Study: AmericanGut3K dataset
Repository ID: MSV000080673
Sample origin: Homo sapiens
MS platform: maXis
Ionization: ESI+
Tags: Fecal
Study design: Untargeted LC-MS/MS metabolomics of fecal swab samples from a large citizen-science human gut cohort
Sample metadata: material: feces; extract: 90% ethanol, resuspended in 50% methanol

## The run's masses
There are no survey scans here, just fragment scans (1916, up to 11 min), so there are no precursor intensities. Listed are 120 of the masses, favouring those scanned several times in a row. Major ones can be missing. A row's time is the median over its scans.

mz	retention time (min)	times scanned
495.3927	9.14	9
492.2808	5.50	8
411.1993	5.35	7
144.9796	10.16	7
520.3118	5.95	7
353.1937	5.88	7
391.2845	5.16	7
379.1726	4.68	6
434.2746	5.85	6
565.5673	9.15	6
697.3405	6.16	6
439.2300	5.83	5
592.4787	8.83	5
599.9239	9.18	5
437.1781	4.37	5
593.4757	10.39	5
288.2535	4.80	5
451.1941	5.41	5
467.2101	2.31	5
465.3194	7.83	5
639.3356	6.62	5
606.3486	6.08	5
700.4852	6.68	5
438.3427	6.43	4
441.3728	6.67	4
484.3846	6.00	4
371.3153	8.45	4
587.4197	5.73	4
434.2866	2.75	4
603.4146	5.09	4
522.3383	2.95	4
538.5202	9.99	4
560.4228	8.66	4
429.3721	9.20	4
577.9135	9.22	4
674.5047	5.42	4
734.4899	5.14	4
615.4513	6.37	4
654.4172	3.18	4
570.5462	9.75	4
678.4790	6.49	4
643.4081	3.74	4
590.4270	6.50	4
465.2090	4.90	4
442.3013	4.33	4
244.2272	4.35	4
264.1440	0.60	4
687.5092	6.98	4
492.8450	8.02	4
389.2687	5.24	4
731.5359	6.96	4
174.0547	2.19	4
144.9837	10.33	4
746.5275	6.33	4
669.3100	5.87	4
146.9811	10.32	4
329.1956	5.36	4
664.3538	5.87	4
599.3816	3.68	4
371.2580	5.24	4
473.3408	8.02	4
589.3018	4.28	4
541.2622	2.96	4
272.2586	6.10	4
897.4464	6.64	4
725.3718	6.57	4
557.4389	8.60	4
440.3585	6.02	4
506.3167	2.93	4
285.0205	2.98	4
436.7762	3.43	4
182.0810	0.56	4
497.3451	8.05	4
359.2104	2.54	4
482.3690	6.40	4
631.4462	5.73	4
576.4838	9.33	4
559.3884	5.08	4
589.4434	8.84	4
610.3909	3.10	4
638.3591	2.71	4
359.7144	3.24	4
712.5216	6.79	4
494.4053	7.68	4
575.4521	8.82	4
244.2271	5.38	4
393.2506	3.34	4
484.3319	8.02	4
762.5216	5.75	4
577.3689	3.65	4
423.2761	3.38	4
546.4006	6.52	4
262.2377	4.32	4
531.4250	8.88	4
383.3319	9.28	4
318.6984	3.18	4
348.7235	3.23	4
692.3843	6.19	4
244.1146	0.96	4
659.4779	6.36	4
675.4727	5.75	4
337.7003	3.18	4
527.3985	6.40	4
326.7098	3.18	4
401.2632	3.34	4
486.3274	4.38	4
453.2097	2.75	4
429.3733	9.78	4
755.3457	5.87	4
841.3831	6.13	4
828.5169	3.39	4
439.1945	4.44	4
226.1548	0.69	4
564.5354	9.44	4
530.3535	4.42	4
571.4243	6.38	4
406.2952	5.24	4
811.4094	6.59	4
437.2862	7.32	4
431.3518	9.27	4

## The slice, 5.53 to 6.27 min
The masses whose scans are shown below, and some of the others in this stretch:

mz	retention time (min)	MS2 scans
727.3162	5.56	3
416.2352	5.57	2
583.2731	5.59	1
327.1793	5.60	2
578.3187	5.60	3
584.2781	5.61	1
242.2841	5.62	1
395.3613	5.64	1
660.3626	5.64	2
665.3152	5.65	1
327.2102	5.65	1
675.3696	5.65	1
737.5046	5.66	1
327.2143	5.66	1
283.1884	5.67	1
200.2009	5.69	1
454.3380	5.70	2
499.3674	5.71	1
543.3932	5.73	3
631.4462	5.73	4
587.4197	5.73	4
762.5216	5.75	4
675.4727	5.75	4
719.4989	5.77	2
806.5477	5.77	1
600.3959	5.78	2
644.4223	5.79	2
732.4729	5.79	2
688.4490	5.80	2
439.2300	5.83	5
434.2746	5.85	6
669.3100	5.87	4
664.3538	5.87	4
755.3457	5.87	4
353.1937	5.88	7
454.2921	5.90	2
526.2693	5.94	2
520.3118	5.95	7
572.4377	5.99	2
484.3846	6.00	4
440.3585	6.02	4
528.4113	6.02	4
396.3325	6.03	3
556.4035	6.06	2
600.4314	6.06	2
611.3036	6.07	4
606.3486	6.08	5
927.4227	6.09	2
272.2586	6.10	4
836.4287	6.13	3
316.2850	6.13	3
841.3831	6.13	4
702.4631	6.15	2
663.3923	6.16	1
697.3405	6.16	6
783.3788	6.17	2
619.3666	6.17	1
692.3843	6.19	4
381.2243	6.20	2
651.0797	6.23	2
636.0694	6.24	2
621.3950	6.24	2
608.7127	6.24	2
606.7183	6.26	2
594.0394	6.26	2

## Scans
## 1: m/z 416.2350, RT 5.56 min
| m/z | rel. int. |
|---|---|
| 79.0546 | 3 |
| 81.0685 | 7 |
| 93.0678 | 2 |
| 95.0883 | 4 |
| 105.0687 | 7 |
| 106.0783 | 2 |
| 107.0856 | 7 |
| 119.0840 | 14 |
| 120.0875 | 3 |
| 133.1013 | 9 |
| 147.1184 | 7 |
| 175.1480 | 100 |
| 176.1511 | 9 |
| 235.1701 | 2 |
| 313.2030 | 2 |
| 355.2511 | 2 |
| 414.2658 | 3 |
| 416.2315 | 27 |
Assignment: [M+H]+ of C23H33N3O2S; best candidate, uncertain: Cc1cc(C(C)(C)C)cc(C)c1CN1CCN(c2ccc(S(N)(=O)=O)cc2)CC1. Confidence 0.51.
Structure candidates for C23H33N3O2S [M+H]+, most likely first: Cc1cc(C(C)(C)C)cc(C)c1CN1CCN(c2ccc(S(N)(=O)=O)cc2)CC1: 51%; something else: 49%
Peaks: m/z 416.2315 C23H34N3O2S+ (precursor); m/z 175.1480 C13H19+; m/z 133.1013 C10H13+; m/z 107.0856 C8H11+; m/z 105.0687 C8H9+

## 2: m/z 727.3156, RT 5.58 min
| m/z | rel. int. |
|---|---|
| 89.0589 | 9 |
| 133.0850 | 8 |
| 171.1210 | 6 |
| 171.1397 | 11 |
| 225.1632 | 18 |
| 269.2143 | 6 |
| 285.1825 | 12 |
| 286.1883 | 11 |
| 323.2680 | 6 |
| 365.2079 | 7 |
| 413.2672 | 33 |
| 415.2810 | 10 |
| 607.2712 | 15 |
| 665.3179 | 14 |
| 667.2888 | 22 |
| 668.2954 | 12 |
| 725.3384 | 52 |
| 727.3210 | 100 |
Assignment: Fragments with one fitting formula: 89.0589 C4H9O2+. Often a marker: 89.0589 (polyethylene glycol unit); isomers are possible. No formula scored well. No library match.

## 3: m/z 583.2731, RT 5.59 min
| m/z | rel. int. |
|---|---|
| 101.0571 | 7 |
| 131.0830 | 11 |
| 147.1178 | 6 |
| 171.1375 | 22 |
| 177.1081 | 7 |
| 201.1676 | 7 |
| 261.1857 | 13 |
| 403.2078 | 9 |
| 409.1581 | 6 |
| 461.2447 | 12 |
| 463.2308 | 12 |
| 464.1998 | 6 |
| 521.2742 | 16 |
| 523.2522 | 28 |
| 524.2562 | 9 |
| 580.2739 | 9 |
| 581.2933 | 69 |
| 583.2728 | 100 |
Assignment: Best ion formula, uncertain: C27H44NaO12+. A better scan would help confirm this. Confidence 0.78.
Peaks: m/z 583.2728 C27H44NaO12+ (precursor); m/z 521.2742 C26H42NaO9+ loss of CH2O3; m/z 403.2078 C21H32NaO6+; m/z 261.1857 C17H25O2+; m/z 171.1375 C10H19O2+

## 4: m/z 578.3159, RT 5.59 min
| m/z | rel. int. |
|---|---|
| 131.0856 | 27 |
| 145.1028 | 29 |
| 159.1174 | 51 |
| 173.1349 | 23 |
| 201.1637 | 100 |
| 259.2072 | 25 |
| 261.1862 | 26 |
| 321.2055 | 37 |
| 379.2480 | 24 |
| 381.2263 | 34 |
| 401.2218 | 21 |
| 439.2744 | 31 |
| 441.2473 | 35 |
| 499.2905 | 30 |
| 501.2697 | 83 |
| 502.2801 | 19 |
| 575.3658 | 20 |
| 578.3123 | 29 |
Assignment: Best ion formula, uncertain: C27H48NO12+. Confidence 0.67.
Peaks: m/z 578.3123 C27H48NO12+ (precursor); m/z 501.2697 C25H41O10+ loss of C2H7NO2; m/z 499.2905 C26H43O9+ loss of CH5NO3; m/z 441.2473 C23H37O8+; m/z 381.2263 C21H33O6+; m/z 379.2480 C22H35O5+; m/z 321.2055 C19H29O4+; m/z 201.1637 C15H21+; m/z 159.1174 C12H15+; m/z 131.0856 C10H11+

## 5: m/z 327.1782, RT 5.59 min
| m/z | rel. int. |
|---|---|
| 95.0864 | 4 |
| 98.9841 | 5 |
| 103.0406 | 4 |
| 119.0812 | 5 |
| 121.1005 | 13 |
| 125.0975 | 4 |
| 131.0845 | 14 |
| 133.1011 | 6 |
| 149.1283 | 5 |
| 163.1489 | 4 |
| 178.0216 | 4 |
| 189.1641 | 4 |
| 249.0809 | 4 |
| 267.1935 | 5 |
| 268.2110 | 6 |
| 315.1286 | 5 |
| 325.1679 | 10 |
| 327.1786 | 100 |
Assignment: Fragments with one fitting formula: 133.1011 C10H13+, 131.0845 C10H11+, 121.1005 C9H13+, 119.0812 C4H11N2O2+. No formula scored well. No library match.

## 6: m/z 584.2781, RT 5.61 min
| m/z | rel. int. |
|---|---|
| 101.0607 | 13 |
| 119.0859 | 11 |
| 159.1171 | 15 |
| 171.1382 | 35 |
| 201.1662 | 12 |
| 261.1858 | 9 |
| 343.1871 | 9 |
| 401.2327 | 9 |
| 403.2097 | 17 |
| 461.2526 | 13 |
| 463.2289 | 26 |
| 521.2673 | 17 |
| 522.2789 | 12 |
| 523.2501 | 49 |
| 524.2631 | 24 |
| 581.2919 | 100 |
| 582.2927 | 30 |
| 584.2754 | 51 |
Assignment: Best ion formula, uncertain: C27H44NaO12+. The selected precursor is its M+1 isotope peak. Confidence 0.55.

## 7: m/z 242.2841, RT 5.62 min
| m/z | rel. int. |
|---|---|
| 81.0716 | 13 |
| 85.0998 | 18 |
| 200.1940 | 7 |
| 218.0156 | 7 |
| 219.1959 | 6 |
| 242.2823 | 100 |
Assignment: Best ion formula, uncertain: C16H36N+. A better scan would help confirm this.

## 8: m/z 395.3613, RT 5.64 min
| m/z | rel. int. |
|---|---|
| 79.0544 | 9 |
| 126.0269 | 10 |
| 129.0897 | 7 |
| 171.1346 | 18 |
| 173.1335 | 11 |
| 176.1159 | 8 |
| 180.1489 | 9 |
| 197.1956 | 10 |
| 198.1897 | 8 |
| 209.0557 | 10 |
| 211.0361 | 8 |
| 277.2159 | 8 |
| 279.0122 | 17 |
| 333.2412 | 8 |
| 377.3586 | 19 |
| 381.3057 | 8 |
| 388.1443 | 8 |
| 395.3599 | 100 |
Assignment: Best ion formula, uncertain: C24H47N2O2+. A better scan would help confirm this.

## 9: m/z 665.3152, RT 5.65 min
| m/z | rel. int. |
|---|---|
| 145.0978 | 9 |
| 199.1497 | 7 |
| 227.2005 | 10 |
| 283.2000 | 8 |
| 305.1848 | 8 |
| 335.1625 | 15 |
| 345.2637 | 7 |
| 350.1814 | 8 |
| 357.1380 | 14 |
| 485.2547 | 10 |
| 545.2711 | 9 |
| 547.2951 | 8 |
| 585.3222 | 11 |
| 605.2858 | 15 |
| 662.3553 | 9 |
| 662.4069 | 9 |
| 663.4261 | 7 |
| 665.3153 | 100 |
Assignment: Best ion formula, uncertain: C32H50NaO13+. A better scan would help confirm this.

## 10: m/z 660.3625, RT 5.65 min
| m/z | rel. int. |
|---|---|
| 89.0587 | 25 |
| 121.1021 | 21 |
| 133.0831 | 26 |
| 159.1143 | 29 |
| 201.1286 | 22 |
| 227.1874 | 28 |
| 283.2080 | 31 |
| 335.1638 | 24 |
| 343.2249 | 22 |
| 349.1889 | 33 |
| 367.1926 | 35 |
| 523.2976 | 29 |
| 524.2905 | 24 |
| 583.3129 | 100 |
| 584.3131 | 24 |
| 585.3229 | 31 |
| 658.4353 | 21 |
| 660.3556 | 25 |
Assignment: Fragments with one fitting formula: 89.0587 C4H9O2+. Often a marker: 89.0587 (polyethylene glycol unit); isomers are possible. No formula scored well. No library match.

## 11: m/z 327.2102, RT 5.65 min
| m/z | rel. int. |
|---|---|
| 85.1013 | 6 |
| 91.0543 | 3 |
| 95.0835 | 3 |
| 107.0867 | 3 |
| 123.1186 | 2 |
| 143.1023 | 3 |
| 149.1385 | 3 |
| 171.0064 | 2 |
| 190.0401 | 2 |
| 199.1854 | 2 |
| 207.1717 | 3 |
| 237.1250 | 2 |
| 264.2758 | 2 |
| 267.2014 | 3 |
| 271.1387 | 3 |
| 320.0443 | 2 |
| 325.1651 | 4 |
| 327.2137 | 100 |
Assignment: Fragments with one fitting formula: 149.1385 C5H17N4O+, 91.0543 C7H7+, 85.1013 C6H13+. Often a marker: 91.0543 (benzyl or tropylium); isomers are possible. No formula scored well. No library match.

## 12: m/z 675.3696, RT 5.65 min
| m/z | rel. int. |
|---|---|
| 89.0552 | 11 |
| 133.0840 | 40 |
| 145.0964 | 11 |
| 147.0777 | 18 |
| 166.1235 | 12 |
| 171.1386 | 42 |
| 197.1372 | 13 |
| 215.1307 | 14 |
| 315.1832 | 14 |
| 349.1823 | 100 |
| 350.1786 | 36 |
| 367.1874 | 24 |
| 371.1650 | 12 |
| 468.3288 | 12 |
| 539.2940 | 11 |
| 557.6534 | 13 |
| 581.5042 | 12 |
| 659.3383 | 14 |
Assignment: Fragments with one fitting formula: 171.1386 C10H19O2+, 145.0964 C6H13N2O2+. No formula scored well. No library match.

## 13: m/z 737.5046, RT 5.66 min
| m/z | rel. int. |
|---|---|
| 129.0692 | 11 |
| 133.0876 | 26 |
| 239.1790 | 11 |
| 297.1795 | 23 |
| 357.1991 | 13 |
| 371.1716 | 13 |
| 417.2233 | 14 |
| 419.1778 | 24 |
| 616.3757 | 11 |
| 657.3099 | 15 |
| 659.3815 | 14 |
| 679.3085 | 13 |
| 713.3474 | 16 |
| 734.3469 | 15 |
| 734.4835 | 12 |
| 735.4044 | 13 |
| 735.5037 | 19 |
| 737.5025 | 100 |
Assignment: Best ion formula, uncertain: C36H74NaO13+. This ion alone may not settle the call. Much of the strong signal is not assigned to this ion.

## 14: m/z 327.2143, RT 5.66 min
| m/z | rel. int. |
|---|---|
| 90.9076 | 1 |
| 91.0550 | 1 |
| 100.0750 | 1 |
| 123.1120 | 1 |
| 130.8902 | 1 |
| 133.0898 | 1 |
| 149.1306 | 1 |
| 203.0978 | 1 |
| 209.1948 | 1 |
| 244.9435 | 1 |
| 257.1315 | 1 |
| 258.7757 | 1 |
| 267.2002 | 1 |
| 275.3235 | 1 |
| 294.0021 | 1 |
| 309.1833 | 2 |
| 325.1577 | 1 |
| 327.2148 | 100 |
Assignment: The ion is C16H32NaO5+. This ion alone may not settle the call.

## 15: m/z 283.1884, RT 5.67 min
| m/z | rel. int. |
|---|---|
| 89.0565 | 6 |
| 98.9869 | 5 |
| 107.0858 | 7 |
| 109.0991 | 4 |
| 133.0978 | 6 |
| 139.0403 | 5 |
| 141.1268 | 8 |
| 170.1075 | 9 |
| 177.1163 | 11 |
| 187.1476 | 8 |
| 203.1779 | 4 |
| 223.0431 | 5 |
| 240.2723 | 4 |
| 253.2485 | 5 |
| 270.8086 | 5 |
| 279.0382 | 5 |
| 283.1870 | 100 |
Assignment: Best ion formula, uncertain: C14H28NaO4+. A better scan would help confirm this.

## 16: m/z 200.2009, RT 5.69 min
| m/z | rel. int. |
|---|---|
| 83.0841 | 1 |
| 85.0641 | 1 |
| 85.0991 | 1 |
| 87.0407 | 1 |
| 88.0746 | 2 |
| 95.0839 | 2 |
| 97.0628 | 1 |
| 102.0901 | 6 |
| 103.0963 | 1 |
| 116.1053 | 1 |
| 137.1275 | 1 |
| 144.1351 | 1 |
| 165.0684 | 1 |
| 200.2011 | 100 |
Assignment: Likely formula C12H25NO ([M+H]+, ion C12H26NO+).

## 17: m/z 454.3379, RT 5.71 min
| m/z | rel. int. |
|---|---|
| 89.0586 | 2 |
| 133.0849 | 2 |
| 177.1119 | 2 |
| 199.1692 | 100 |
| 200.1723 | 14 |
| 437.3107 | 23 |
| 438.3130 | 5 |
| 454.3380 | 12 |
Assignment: Likely CCCCCCCCCC(=O)OCCOCCOCCOCCOCCOCCO (C22H44O8, [M+NH4]+). Confidence 0.77.
Structure candidates for C22H44O8 [M+NH4]+, most likely first: CCCCCCCCCC(=O)OCCOCCOCCOCCOCCOCCO: 77%; something else: 23%
Peaks: m/z 454.3380 C22H48NO8+ (precursor); m/z 437.3107 C22H45O8+ loss of NH3; m/z 199.1692 C12H23O2+ from *CCOC(=O)CCCCCCCCC

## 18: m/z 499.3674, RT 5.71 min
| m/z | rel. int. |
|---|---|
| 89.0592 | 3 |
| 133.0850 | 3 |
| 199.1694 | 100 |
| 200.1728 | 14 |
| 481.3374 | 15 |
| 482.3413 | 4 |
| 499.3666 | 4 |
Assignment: Best ion formula, uncertain: C24H52NO9+. The selected precursor is its M+1 isotope peak. Confidence 0.57.

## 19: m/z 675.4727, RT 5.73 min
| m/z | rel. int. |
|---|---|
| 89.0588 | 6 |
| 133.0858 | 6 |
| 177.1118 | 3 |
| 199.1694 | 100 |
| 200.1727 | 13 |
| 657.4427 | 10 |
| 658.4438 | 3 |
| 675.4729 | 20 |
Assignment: Best ion formula, uncertain: C32H68NO13+. The selected precursor is its M+1 isotope peak. Confidence 0.70.

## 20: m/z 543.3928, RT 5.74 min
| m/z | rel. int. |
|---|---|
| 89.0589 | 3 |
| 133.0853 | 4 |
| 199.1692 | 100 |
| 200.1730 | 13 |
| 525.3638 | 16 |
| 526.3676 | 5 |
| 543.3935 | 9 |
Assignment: [M+NH4]+ of C26H52O10; best candidate, uncertain: CCCCCCCCCC(=O)OCCOCCOCCOCCOCCOCCOCCOCCO. Confidence 0.60. Class: Fatty Acyls. The selected precursor is its M+1 isotope peak.

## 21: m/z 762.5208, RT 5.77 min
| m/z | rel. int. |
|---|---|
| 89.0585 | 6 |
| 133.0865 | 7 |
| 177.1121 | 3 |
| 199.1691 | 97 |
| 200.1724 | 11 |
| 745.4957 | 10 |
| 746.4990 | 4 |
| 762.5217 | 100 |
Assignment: Likely CCCCCCCCCC(=O)OCCOCCOCCOCCOCCOCCOCCOCCOCCOCCOCCOCCOCCO (C36H72O15, [M+NH4]+). Confidence 0.73.
Structure candidates for C36H72O15 [M+NH4]+, most likely first: CCCCCCCCCC(=O)OCCOCCOCCOCCOCCOCCOCCOCCOCCOCCOCCOCCOCCO: 73%; something else: 27%
Peaks: m/z 762.5217 C36H76NO15+ (precursor); m/z 745.4957 C36H73O15+ loss of NH3; m/z 199.1691 C12H23O2+ from *CCOC(=O)CCCCCCCCC; m/z 133.0865 C6H13O3+ from *CCOCCOCCO

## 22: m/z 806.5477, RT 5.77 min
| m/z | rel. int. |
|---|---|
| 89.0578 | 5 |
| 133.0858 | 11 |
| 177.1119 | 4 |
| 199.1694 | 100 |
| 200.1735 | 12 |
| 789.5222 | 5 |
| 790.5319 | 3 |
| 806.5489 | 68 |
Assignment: Likely CCCCCCCCCC(=O)OCCOCCOCCOCCOCCOCCOCCOCCOCCOCCOCCOCCOCCOCCO (C38H76O16, [M+NH4]+). Confidence 0.71.
Structure candidates for C38H76O16 [M+NH4]+, most likely first: CCCCCCCCCC(=O)OCCOCCOCCOCCOCCOCCOCCOCCOCCOCCOCCOCCOCCOCCO: 71%; something else: 29%
Peaks: m/z 806.5489 C38H80NO16+ (precursor); m/z 789.5222 C38H77O16+ loss of NH3; m/z 199.1694 C12H23O2+ from *CCOC(=O)CCCCCCCCC; m/z 133.0858 C6H13O3+ from *CCOCCOCCO

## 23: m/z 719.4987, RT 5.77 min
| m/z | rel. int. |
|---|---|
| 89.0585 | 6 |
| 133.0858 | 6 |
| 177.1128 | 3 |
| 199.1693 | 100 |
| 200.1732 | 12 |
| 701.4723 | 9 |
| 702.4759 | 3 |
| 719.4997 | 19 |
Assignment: [M+NH4]+ of C34H68O14; best candidate, uncertain: CCCCCCCCCC(=O)OCCOCCOCCOCCOCCOCCOCCOCCOCCOCCOCCOCCO. The selected precursor is its M+1 isotope peak. Confidence 0.54.

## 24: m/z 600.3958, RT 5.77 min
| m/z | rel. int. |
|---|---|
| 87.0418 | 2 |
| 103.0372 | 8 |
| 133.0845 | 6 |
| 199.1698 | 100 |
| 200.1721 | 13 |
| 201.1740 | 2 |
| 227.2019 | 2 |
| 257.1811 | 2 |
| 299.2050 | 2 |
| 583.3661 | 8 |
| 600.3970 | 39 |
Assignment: Best ion formula, uncertain: C28H58NO12+. A better scan would help confirm this. Confidence 0.71.
Peaks: m/z 600.3970 C28H58NO12+ (precursor); m/z 583.3661 C28H55O12+ loss of NH3; m/z 199.1698 C12H23O2+

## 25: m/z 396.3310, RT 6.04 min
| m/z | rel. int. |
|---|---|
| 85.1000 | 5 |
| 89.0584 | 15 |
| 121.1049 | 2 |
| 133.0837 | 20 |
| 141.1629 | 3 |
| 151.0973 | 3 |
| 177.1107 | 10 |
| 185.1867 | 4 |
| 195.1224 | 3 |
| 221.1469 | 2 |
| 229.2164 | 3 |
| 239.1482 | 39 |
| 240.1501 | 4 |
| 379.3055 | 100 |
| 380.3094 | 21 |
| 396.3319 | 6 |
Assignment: [M+NH4]+ of C20H42O6; a weak lead is 2-[2-[2-[2-(2-decoxyethoxy)ethoxy]ethoxy]ethoxy]ethanol, CCCCCCCCCCOCCOCCOCCOCCOCCO or something close to it. A better scan would help confirm this. Confidence 0.52.
Peaks: m/z 396.3319 C20H46NO6+ (precursor); m/z 379.3055 C20H43O6+ loss of NH3; m/z 239.1482 C10H23O6+; m/z 85.1000 C6H13+

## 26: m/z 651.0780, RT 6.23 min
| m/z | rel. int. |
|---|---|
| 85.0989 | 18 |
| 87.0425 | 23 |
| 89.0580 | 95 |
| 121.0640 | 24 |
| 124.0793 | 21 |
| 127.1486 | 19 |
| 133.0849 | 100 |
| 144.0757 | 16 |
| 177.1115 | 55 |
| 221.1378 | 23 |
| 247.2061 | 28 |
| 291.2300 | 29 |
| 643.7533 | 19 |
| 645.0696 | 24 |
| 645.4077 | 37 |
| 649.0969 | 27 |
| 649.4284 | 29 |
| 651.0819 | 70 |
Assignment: Fragments with one fitting formula: 144.0757 C5H10N3O2+, 127.1486 C9H19+. No formula scored well. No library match.

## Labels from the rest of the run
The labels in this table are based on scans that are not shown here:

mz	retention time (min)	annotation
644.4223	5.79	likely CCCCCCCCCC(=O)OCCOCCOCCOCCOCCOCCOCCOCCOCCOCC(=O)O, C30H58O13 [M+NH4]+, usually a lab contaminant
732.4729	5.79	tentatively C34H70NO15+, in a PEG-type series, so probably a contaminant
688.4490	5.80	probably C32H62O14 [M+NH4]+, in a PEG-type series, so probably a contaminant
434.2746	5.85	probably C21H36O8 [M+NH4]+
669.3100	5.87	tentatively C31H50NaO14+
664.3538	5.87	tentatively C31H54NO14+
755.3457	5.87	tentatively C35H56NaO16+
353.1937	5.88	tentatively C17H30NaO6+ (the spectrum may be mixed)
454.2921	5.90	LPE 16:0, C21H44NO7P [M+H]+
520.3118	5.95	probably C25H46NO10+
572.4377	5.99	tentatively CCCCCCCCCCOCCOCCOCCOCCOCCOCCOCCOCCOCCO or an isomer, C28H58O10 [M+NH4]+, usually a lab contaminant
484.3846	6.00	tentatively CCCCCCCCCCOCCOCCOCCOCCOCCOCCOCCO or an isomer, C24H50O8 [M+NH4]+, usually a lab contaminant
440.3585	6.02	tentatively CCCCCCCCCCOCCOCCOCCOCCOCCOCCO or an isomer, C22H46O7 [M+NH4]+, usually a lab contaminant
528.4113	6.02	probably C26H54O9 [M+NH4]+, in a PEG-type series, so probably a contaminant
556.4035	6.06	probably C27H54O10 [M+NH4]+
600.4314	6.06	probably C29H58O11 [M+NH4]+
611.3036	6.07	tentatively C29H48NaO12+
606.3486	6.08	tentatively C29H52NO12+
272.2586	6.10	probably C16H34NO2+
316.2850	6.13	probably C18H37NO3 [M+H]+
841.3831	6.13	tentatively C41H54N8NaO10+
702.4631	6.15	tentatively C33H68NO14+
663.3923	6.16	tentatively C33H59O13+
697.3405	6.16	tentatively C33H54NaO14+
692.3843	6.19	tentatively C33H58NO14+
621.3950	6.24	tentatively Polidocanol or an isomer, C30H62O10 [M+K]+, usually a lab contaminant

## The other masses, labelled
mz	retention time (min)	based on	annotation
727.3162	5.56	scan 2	not assigned
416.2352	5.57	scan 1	tentatively Cc1cc(C(C)(C)C)cc(C)c1CN1CCN(c2ccc(S(N)(=O)=O)cc2)CC1, C23H33N3O2S [M+H]+
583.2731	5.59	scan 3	tentatively C27H44NaO12+
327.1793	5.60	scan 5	not assigned
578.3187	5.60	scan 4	tentatively C27H48NO12+
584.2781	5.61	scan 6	perhaps an isotope peak of C27H44NaO12+
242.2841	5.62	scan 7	tentatively C16H36N+
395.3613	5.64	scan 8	tentatively C24H47N2O2+
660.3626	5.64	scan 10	not assigned
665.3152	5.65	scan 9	tentatively C32H50NaO13+
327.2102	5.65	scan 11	not assigned
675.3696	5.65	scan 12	not assigned
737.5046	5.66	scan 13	tentatively C36H74NaO13+ (the spectrum may be mixed)
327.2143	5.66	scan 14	probably C16H32NaO5+
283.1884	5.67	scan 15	tentatively C14H28NaO4+
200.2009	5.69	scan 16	probably C12H25NO [M+H]+
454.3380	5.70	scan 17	likely CCCCCCCCCC(=O)OCCOCCOCCOCCOCCOCCO, C22H44O8 [M+NH4]+, usually a lab contaminant
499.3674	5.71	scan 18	perhaps an isotope peak of C24H52NO9+, in a PEG-type series, so probably a contaminant
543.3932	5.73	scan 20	perhaps an isotope peak of C26H56NO10+, in a PEG-type series, so probably a contaminant
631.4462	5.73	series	probably an ethoxylated polymer, one of a series with steps of C2H4O
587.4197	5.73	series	probably an ethoxylated polymer, one of a series with steps of C2H4O
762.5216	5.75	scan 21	likely CCCCCCCCCC(=O)OCCOCCOCCOCCOCCOCCOCCOCCOCCOCCOCCOCCOCCO, C36H72O15 [M+NH4]+, usually a lab contaminant
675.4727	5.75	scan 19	perhaps an isotope peak of C32H68NO13+, in a PEG-type series, so probably a contaminant
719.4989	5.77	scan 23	perhaps an isotope peak of C34H72NO14+, in a PEG-type series, so probably a contaminant
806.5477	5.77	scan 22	likely CCCCCCCCCC(=O)OCCOCCOCCOCCOCCOCCOCCOCCOCCOCCOCCOCCOCCOCCO, C38H76O16 [M+NH4]+, usually a lab contaminant
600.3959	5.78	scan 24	tentatively C28H58NO12+, in a PEG-type series, so probably a contaminant
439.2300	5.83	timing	probably [M+Na]+ of the molecule that gives 434.2746 (C21H36O8)
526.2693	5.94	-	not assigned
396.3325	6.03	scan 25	tentatively 2-[2-[2-[2-(2-decoxyethoxy)ethoxy]ethoxy]ethoxy]ethanol or an isomer, C20H42O6 [M+NH4]+, usually a lab contaminant
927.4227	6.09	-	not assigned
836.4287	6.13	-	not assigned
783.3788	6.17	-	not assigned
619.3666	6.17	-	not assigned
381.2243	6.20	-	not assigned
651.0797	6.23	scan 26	not assigned
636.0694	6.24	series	probably an ethoxylated polymer, one of a series with steps of C2H4O
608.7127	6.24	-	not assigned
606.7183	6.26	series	probably an ethoxylated polymer, one of a series with steps of C2H4O
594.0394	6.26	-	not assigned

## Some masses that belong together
- At 5.85 min, 2 masses probably come from one molecule, C21H36O8: 434.2746 [M+NH4]+ and 439.2300 [M+Na]+.